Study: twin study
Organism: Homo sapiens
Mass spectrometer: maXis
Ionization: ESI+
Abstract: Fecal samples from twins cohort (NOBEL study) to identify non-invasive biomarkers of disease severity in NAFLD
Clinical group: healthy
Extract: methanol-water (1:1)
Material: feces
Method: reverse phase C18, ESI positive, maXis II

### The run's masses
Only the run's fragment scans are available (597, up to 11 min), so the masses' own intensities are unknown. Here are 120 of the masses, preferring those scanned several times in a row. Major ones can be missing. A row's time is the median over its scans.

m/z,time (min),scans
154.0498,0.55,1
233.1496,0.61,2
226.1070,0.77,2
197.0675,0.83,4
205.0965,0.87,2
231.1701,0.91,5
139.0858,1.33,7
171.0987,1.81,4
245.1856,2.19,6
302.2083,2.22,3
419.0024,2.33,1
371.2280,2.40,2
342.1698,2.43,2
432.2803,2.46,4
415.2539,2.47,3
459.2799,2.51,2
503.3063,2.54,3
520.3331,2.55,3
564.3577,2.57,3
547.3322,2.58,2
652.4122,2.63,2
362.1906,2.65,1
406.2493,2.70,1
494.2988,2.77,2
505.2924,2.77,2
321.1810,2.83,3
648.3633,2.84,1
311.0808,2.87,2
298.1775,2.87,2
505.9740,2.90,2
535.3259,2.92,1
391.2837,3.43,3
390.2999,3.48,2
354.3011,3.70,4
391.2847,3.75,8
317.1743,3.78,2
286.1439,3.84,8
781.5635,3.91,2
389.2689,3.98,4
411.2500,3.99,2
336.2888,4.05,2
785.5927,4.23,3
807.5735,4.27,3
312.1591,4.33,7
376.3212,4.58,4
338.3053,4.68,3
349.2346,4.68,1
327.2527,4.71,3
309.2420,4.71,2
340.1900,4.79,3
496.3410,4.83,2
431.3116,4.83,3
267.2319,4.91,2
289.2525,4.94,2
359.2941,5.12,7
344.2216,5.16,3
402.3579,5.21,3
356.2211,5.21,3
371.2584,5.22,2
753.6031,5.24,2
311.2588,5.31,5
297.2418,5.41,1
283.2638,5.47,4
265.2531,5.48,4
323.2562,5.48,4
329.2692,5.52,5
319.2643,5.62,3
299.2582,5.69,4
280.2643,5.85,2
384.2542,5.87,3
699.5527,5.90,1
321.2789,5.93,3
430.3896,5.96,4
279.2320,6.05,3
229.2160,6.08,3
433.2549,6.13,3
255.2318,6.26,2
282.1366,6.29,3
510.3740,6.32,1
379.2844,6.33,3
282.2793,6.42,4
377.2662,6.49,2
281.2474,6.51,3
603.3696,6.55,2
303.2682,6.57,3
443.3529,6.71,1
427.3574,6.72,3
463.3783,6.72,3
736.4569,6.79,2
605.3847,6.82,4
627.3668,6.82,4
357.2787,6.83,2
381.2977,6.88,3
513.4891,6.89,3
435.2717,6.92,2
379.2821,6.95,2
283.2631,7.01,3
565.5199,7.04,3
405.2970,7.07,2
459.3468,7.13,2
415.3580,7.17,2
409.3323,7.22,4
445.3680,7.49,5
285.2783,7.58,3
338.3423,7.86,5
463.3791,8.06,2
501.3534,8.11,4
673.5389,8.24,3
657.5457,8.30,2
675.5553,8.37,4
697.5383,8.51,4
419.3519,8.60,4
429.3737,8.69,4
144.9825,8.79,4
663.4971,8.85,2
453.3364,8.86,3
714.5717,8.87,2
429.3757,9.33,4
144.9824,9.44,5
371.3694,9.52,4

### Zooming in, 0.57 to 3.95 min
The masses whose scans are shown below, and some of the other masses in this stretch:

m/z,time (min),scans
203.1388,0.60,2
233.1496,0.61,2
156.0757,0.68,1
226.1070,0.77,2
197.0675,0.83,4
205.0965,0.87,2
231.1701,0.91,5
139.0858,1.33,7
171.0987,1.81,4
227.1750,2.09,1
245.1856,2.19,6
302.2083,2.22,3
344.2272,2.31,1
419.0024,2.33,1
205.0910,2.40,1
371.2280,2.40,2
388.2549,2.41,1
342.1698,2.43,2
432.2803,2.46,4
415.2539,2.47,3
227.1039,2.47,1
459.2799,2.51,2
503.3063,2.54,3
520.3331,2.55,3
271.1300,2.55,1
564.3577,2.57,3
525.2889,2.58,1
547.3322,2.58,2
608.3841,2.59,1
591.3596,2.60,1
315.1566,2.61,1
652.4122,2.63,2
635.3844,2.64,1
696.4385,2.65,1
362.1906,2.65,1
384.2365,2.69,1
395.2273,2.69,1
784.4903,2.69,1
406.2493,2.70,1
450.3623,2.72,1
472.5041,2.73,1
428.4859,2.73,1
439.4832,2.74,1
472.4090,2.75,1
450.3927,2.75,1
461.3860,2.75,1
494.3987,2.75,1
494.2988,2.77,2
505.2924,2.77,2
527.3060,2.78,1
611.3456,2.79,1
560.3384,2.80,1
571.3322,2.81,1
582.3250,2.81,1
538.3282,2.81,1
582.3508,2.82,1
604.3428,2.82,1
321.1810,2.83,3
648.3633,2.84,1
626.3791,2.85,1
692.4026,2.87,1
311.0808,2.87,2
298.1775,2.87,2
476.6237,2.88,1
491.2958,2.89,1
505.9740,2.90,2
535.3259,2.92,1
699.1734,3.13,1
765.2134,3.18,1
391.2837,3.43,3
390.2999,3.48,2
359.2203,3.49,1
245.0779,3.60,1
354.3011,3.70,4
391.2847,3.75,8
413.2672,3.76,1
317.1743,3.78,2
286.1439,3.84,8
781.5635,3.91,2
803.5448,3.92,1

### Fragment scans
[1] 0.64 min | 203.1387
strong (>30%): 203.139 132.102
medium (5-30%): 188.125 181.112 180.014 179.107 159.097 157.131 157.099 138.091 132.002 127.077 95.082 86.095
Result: Tentatively Ala-Leu, CC(C)CC(NC(=O)C(C)N)C(=O)O or a related isomer (C9H18N2O3, [M+H]+).

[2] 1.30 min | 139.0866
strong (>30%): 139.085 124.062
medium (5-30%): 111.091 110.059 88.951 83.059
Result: Likely formula C7H10N2O ([M+H]+, ion C7H11N2O+). Estimated probability 0.98.
Peak assignments:
  139.085 C7H11N2O+ precursor
  124.062 C6H8N2O+•
  111.091 C6H11N2+ (CO lost)
  110.059 C6H8NO+ (CH3N lost)
  83.059 C4H7N2+ (C3H4O lost)

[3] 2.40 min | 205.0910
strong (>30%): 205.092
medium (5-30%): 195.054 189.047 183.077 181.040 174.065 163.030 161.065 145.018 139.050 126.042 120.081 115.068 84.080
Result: Not annotated.

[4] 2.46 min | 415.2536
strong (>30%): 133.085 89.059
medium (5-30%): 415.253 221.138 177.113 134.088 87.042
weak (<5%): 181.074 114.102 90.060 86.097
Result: Level 3: C18H38O10 | [M+H]+ | Nonaethylene glycol or isomer | OCCOCCOCCOCCOCCOCCOCCOCCOCCO.
Peak assignments:
  415.253 C18H39O10+ precursor
  221.138 C10H21O5+
  177.113 C8H17O4+
  133.085 C6H13O3+
  89.059 C4H9O2+

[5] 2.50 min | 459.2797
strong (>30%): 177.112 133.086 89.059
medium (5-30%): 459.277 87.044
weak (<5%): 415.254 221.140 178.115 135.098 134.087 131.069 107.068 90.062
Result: C20H42O11, [M+H]+: decaethylene glycol or an isomer (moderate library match). O(CCOCCOCCOCCO)CCOCCOCCOCCOCCOCCO.
Peak assignments:
  459.277 C20H43O11+ precursor
  415.254 C18H39O10+ (C2H4O lost)
  177.112 C8H17O4+
  133.086 C6H13O3+
  131.069 C6H11O3+
  89.059 C4H9O2+
  87.044 C4H7O2+

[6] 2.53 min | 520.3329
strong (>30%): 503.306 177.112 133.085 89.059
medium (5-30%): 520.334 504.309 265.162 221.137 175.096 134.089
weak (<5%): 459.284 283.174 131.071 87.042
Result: [M+NH4]+ of C22H46O12. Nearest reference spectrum undecaethylene glycol, OCCOCCOCCOCCOCCOCCOCCOCCOCCOCCOCCO; the fit is partial, so an isomer is as likely.
Peak assignments:
  520.334 C22H50NO12+ precursor
  503.306 C22H47O12+ (NH3 lost)
  221.137 C10H21O5+
  177.112 C8H17O4+
  175.096 C8H15O4+
  133.085 C6H13O3+
  89.059 C4H9O2+

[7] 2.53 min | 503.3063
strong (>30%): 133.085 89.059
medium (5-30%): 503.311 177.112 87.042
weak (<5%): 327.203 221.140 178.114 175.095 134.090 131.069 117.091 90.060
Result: Appears at about the same time as scan 6, and the two masses fit one molecule, C22H46O12, as [M+NH4]+ there and [M+H]+ here. Level 2: undecaethylene glycol | C22H46O12 | [M+H]+ | OCCOCCOCCOCCOCCOCCOCCOCCOCCOCCOCCO Stereochemistry is not determined.
Peak assignments:
  177.112 C8H17O4+ (*CCOCCOCCOCCO)
  175.095 C8H15O4+
  133.085 C6H13O3+ (*CCOCCOCCO)
  131.069 C6H11O3+
  117.091 C6H13O2+
  89.059 C4H9O2+ (*CCOCCO)

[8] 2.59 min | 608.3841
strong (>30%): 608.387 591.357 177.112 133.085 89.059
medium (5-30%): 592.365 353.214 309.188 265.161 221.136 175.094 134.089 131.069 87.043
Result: Tentative: HO-PEG13-OH (C26H54O14, [M+NH4]+), OCCOCCOCCOCCOCCOCCOCCOCCOCCOCCOCCOCCOCCO, or a close isomer.
Peak assignments:
  608.387 C26H58NO14+ precursor
  221.136 C10H21O5+
  177.112 C8H17O4+
  133.085 C6H13O3+
  89.059 C4H9O2+
  87.043 C4H7O2+

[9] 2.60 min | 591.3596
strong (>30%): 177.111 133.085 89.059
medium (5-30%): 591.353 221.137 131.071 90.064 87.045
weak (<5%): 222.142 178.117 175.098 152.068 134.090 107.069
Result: Appears at about the same time as scan 8, and together they fit one molecule, C26H54O14, as [M+NH4]+ there and [M+H]+ here. [M+H]+ of C26H54O14. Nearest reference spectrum HO-PEG13-OH, OCCOCCOCCOCCOCCOCCOCCOCCOCCOCCOCCOCCOCCO; the fit is partial, so an isomer is as likely.
Peak assignments:
  591.353 C26H55O14+ precursor
  221.137 C10H21O5+
  177.111 C8H17O4+
  133.085 C6H13O3+
  89.059 C4H9O2+
  87.045 C4H7O2+

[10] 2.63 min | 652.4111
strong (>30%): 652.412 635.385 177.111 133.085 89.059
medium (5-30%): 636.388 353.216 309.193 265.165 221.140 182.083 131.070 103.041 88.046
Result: The ion is C28H62NO15+. Estimated probability 1.00.
Peak assignments:
  652.412 C28H62NO15+ precursor
  635.385 C28H59O15+ (NH3 lost)
  353.216 C16H33O8+
  309.193 C17H27NO4+•
  265.165 C12H25O6+
  221.140 C13H19NO2+•
  177.111 C8H17O4+
  133.085 C6H13O3+
  131.070 C6H11O3+
  89.059 C4H9O2+

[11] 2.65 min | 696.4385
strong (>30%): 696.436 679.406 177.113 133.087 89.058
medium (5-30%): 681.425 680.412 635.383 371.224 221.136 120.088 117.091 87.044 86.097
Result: The ion is C30H66NO16+. Estimated probability 0.99.
Peak assignments:
  696.436 C30H66NO16+ precursor
  679.406 C30H63O16+ (NH3 lost)
  635.383 C28H59O15+ (C2H7NO lost)
  371.224 C16H35O9+
  177.113 C11H15NO+•
  117.091 C6H13O2+
  89.058 C4H9O2+
  87.044 C4H7O2+

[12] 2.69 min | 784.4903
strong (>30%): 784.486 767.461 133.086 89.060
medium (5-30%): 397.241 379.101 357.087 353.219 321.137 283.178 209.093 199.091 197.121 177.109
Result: Tentative composition C34H74NO18+. Estimated probability 0.76.
Peak assignments:
  784.486 C34H74NO18+ precursor
  767.461 C34H71O18+ (NH3 lost)
  397.241 C18H37O9+
  379.101 C18H19O9+
  353.219 C19H31NO5+•
  283.178 C15H25NO4+•
  133.086 C6H13O3+
  89.060 C4H9O2+

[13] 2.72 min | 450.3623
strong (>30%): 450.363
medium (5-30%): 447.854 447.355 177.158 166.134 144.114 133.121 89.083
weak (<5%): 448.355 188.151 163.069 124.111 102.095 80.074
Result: Low-mass fragments fit 133.121 C7H17O2+, 124.111 C8H14N+.

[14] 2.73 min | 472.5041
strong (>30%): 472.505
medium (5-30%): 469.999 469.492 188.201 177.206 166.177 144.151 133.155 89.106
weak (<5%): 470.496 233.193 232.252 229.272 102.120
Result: Low-mass fragments fit 89.106 C4H13N2+.

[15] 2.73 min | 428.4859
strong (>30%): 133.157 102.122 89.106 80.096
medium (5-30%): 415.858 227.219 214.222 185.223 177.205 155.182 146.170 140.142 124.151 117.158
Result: Low-mass fragments fit 140.142 C9H18N+, 89.106 C4H13N2+.

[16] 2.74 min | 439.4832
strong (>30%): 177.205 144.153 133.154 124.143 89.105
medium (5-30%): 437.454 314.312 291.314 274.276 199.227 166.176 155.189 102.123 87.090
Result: Low-mass fragments fit 87.090 C4H11N2+.

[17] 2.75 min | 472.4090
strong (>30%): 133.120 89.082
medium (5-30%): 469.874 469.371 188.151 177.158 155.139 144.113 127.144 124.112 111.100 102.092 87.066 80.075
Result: Low-mass fragments fit 124.112 C8H14N+, 102.092 C5H12NO+.

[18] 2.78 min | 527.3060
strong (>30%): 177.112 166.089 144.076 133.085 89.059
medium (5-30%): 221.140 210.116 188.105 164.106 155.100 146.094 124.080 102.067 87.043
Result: Low-mass fragments fit 89.059 C4H9O2+, 87.043 C4H7O2+. Often a marker: 89.059 (polyethylene glycol unit); isomers are possible.

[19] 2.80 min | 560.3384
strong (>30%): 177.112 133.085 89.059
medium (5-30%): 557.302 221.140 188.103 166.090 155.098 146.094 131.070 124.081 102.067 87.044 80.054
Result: Low-mass fragments fit 89.059 C4H9O2+, 87.044 C4H7O2+. Often a marker: 89.059 (polyethylene glycol unit); isomers are possible.

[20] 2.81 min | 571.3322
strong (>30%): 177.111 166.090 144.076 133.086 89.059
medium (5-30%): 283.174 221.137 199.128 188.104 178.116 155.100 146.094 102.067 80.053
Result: Low-mass fragments fit 133.086 C6H13O3+, 89.059 C4H9O2+. Often a marker: 133.086 (polyethylene glycol unit), 89.059 (polyethylene glycol unit); isomers are possible.

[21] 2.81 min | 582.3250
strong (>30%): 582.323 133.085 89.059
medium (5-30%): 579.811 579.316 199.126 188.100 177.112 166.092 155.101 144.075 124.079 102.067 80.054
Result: Low-mass fragments fit 144.075 C5H10N3O2+, 89.059 C4H9O2+. Often a marker: 89.059 (polyethylene glycol unit); isomers are possible.

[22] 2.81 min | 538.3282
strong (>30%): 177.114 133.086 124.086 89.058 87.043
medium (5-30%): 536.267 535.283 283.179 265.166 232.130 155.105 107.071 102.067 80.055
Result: Low-mass fragments fit 133.086 C6H13O3+, 124.086 C6H10N3+, 107.071 C4H11O3+, 89.058 C4H9O2+, 87.043 C4H7O2+. Often a marker: 133.086 (polyethylene glycol unit), 89.058 (polyethylene glycol unit); isomers are possible.

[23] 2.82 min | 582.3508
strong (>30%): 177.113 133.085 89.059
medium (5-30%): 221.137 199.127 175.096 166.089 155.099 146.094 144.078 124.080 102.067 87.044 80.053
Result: Low-mass fragments fit 89.059 C4H9O2+, 87.044 C4H7O2+. Often a marker: 89.059 (polyethylene glycol unit); isomers are possible.

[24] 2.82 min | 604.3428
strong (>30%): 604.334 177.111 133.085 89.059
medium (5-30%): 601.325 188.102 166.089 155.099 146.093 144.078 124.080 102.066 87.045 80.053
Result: Low-mass fragments fit 89.059 C4H9O2+, 87.045 C4H7O2+. Often a marker: 89.059 (polyethylene glycol unit); isomers are possible.

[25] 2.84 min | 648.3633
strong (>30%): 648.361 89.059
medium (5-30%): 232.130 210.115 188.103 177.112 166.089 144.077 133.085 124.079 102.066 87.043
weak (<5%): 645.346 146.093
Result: Low-mass fragments fit 89.059 C4H9O2+, 87.043 C4H7O2+. Often a marker: 89.059 (polyethylene glycol unit); isomers are possible.

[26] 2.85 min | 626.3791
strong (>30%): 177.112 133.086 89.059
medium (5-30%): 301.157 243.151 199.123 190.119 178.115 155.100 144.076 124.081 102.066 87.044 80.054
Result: Low-mass fragments fit 144.076 C5H10N3O2+, 133.086 C6H13O3+, 89.059 C4H9O2+, 87.044 C4H7O2+. Often a marker: 133.086 (polyethylene glycol unit), 89.059 (polyethylene glycol unit); isomers are possible.

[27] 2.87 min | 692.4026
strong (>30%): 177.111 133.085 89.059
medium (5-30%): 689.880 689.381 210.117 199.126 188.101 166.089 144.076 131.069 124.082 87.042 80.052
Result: Low-mass fragments fit 144.076 C5H10N3O2+, 89.059 C4H9O2+. Often a marker: 89.059 (polyethylene glycol unit); isomers are possible.

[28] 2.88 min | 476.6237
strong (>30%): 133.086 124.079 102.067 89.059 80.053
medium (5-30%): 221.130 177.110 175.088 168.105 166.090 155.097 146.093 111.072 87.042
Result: Low-mass fragments fit 133.086 C6H13O3+, 89.059 C4H9O2+. Often a marker: 133.086 (polyethylene glycol unit), 89.059 (polyethylene glycol unit); isomers are possible.

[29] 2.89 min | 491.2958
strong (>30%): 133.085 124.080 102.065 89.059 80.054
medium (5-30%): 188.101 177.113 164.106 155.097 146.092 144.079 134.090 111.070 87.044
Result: Low-mass fragments fit 89.059 C4H9O2+, 87.044 C4H7O2+. Often a marker: 89.059 (polyethylene glycol unit); isomers are possible.

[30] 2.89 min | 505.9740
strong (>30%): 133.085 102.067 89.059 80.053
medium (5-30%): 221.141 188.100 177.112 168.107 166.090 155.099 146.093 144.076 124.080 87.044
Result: Low-mass fragments fit 89.059 C4H9O2+, 87.044 C4H7O2+. Often a marker: 89.059 (polyethylene glycol unit); isomers are possible.

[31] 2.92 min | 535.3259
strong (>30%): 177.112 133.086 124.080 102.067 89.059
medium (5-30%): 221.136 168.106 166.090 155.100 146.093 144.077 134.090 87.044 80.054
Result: Low-mass fragments fit 133.086 C6H13O3+, 89.059 C4H9O2+, 87.044 C4H7O2+. Often a marker: 133.086 (polyethylene glycol unit), 89.059 (polyethylene glycol unit); isomers are possible.

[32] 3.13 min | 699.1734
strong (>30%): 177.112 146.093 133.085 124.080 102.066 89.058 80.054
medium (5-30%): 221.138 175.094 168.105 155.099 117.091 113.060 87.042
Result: Low-mass fragments fit 113.060 C6H9O2+. Formula candidates: C33H30F3N4O8S+, score 0.13.

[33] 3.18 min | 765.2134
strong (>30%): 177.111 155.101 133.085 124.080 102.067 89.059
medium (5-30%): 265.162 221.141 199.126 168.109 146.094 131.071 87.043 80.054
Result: Low-mass fragments fit 89.059 C4H9O2+, 87.043 C4H7O2+. Often a marker: 89.059 (polyethylene glycol unit); isomers are possible.

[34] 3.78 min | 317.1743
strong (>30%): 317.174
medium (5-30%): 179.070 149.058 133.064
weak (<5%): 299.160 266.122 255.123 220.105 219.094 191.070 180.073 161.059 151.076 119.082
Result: The ion is C19H25O4+. Estimated probability 0.91.
Chance of each structure for C19H24O4 [M+H]+:
  CCCc1cc2c(c(O)c1C(=O)O)C1C=CCCC1C(C)(C)O2, p=0.15
  C=C(C)C1CC(C)=CC1c1c(O)cc(CCCC(=O)O)cc1O, p=0.06
  C=C(C)C1CC(C)=CC1c1c(O)cc(CCC)c(C(=O)O)c1O, p=0.04
  none of these, p=0.75
Peak assignments:
  317.174 C19H25O4+ precursor
  191.070 C11H11O3+
  179.070 C10H11O3+
  161.059 C10H9O2+
  149.058 C9H9O2+
  133.064 C9H9O+

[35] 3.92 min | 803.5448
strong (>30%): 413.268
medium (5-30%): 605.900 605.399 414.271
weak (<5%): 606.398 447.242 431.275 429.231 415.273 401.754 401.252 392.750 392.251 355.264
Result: The ion is C48H76NaO8+. Estimated probability 1.00. Class: Steroids and steroid derivatives.
Peak assignments:
  413.268 C26H37O4+

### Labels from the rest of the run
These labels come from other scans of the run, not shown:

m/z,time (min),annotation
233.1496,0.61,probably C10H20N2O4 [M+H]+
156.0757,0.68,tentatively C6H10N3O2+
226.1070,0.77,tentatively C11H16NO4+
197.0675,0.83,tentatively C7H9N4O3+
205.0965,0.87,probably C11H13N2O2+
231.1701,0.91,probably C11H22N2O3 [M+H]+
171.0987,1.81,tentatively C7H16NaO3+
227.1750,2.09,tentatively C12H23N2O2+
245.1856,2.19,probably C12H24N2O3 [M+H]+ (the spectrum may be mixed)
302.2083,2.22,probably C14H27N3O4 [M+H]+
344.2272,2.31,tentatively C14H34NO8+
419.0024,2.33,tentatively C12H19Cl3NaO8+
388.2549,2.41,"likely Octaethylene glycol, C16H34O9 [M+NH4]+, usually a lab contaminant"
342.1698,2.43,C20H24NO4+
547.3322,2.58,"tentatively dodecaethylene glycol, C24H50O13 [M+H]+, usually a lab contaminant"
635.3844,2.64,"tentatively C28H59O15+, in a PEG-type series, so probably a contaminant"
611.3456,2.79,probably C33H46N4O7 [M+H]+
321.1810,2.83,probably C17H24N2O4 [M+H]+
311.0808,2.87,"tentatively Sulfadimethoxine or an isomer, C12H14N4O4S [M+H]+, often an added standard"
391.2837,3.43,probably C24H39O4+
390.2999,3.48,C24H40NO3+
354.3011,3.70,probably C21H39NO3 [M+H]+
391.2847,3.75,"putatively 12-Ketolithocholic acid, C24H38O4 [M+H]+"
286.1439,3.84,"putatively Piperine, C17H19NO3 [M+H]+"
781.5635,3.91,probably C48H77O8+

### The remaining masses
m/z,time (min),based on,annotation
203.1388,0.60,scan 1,"tentatively Ala-Leu or an isomer, C9H18N2O3 [M+H]+"
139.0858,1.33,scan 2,probably C7H10N2O [M+H]+
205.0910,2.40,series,"probably an ethoxylated polymer, in a series with steps of C2H4O"
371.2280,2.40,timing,"probably [M+H]+ of the molecule that gives 388.2549 (likely Octaethylene glycol), usually a lab contaminant"
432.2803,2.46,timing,"probably [M+NH4]+ of the molecule that gives 415.2539 (tentatively Nonaethylene glycol or an isomer), usually a lab contaminant"
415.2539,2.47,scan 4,"tentatively Nonaethylene glycol or an isomer, C18H38O10 [M+H]+, usually a lab contaminant"
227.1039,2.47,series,"probably an ethoxylated polymer, in a series with steps of C2H4O"
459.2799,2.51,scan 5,"tentatively decaethylene glycol or an isomer, C20H42O11 [M+H]+, usually a lab contaminant"
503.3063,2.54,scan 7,"putatively undecaethylene glycol, C22H46O12 [M+H]+, usually a lab contaminant"
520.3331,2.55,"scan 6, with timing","probably [M+NH4]+ of the molecule that gives 503.3063 (putatively undecaethylene glycol), usually a lab contaminant"
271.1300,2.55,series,"probably an ethoxylated polymer, in a series with steps of C2H4O"
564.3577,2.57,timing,"probably [M+NH4]+ of the molecule that gives 547.3322 (tentatively dodecaethylene glycol), usually a lab contaminant"
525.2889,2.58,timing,"probably [M+Na]+ of the molecule that gives 503.3063 (putatively undecaethylene glycol), usually a lab contaminant"
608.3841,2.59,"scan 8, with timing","probably [M+NH4]+ of the molecule that gives 591.3596 (tentatively HO-PEG13-OH or an isomer), usually a lab contaminant"
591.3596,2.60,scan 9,"tentatively HO-PEG13-OH or an isomer, C26H54O14 [M+H]+, usually a lab contaminant"
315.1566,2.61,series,"probably an ethoxylated polymer, in a series with steps of C2H4O"
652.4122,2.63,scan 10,"C28H62NO15+, in a PEG-type series, so probably a contaminant"
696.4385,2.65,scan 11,"C30H66NO16+, in a PEG-type series, so probably a contaminant"
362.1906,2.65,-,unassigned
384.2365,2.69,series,"probably an ethoxylated polymer, in a series with steps of C2H4O"
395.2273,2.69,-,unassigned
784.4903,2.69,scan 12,tentatively C34H74NO18+
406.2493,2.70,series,"probably an ethoxylated polymer, in a series with steps of C2H4O"
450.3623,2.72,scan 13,unassigned
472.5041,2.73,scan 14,unassigned
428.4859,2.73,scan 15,unassigned
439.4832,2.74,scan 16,unassigned
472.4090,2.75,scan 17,unassigned
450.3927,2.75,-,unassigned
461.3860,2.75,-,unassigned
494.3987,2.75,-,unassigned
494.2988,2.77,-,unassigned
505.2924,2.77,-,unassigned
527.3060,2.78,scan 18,unassigned
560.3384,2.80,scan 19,unassigned
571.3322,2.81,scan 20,unassigned
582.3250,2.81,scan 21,unassigned
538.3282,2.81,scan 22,unassigned
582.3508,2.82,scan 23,unassigned
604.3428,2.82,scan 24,unassigned
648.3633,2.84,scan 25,unassigned
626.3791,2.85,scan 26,unassigned
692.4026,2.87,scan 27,unassigned
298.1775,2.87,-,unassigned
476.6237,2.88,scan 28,unassigned
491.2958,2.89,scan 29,unassigned
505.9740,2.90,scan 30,unassigned
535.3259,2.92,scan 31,unassigned
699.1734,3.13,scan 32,unassigned
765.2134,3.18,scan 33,unassigned
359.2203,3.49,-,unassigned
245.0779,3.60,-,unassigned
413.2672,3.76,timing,probably [M+Na]+ of the molecule that gives 391.2847 (putatively 12-Ketolithocholic acid)
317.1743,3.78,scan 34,C19H25O4+
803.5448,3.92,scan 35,C48H76NaO8+

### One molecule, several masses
- At 2.41 min, 2 masses probably come from one molecule, likely Octaethylene glycol (C16H34O9), usually a lab contaminant: 388.2549 [M+NH4]+ and 371.2280 [M+H]+.
- At 2.47 min, 2 masses probably come from one molecule, tentatively Nonaethylene glycol or an isomer (C18H38O10), usually a lab contaminant: 415.2539 [M+H]+ and 432.2803 [M+NH4]+.
- At 2.54 min, 3 masses probably come from one molecule, putatively undecaethylene glycol (C22H46O12), usually a lab contaminant: 503.3063 [M+H]+, 525.2889 [M+Na]+ and 520.3331 [M+NH4]+.
- At 2.58 min, 2 masses probably come from one molecule, tentatively dodecaethylene glycol (C24H50O13), usually a lab contaminant: 547.3322 [M+H]+ and 564.3577 [M+NH4]+.
- At 2.60 min, 2 masses probably come from one molecule, tentatively HO-PEG13-OH or an isomer (C26H54O14), usually a lab contaminant: 591.3596 [M+H]+ and 608.3841 [M+NH4]+.
- At 3.75 min, 2 masses probably come from one molecule, putatively 12-Ketolithocholic acid (C24H38O4): 391.2847 [M+H]+ and 413.2672 [M+Na]+.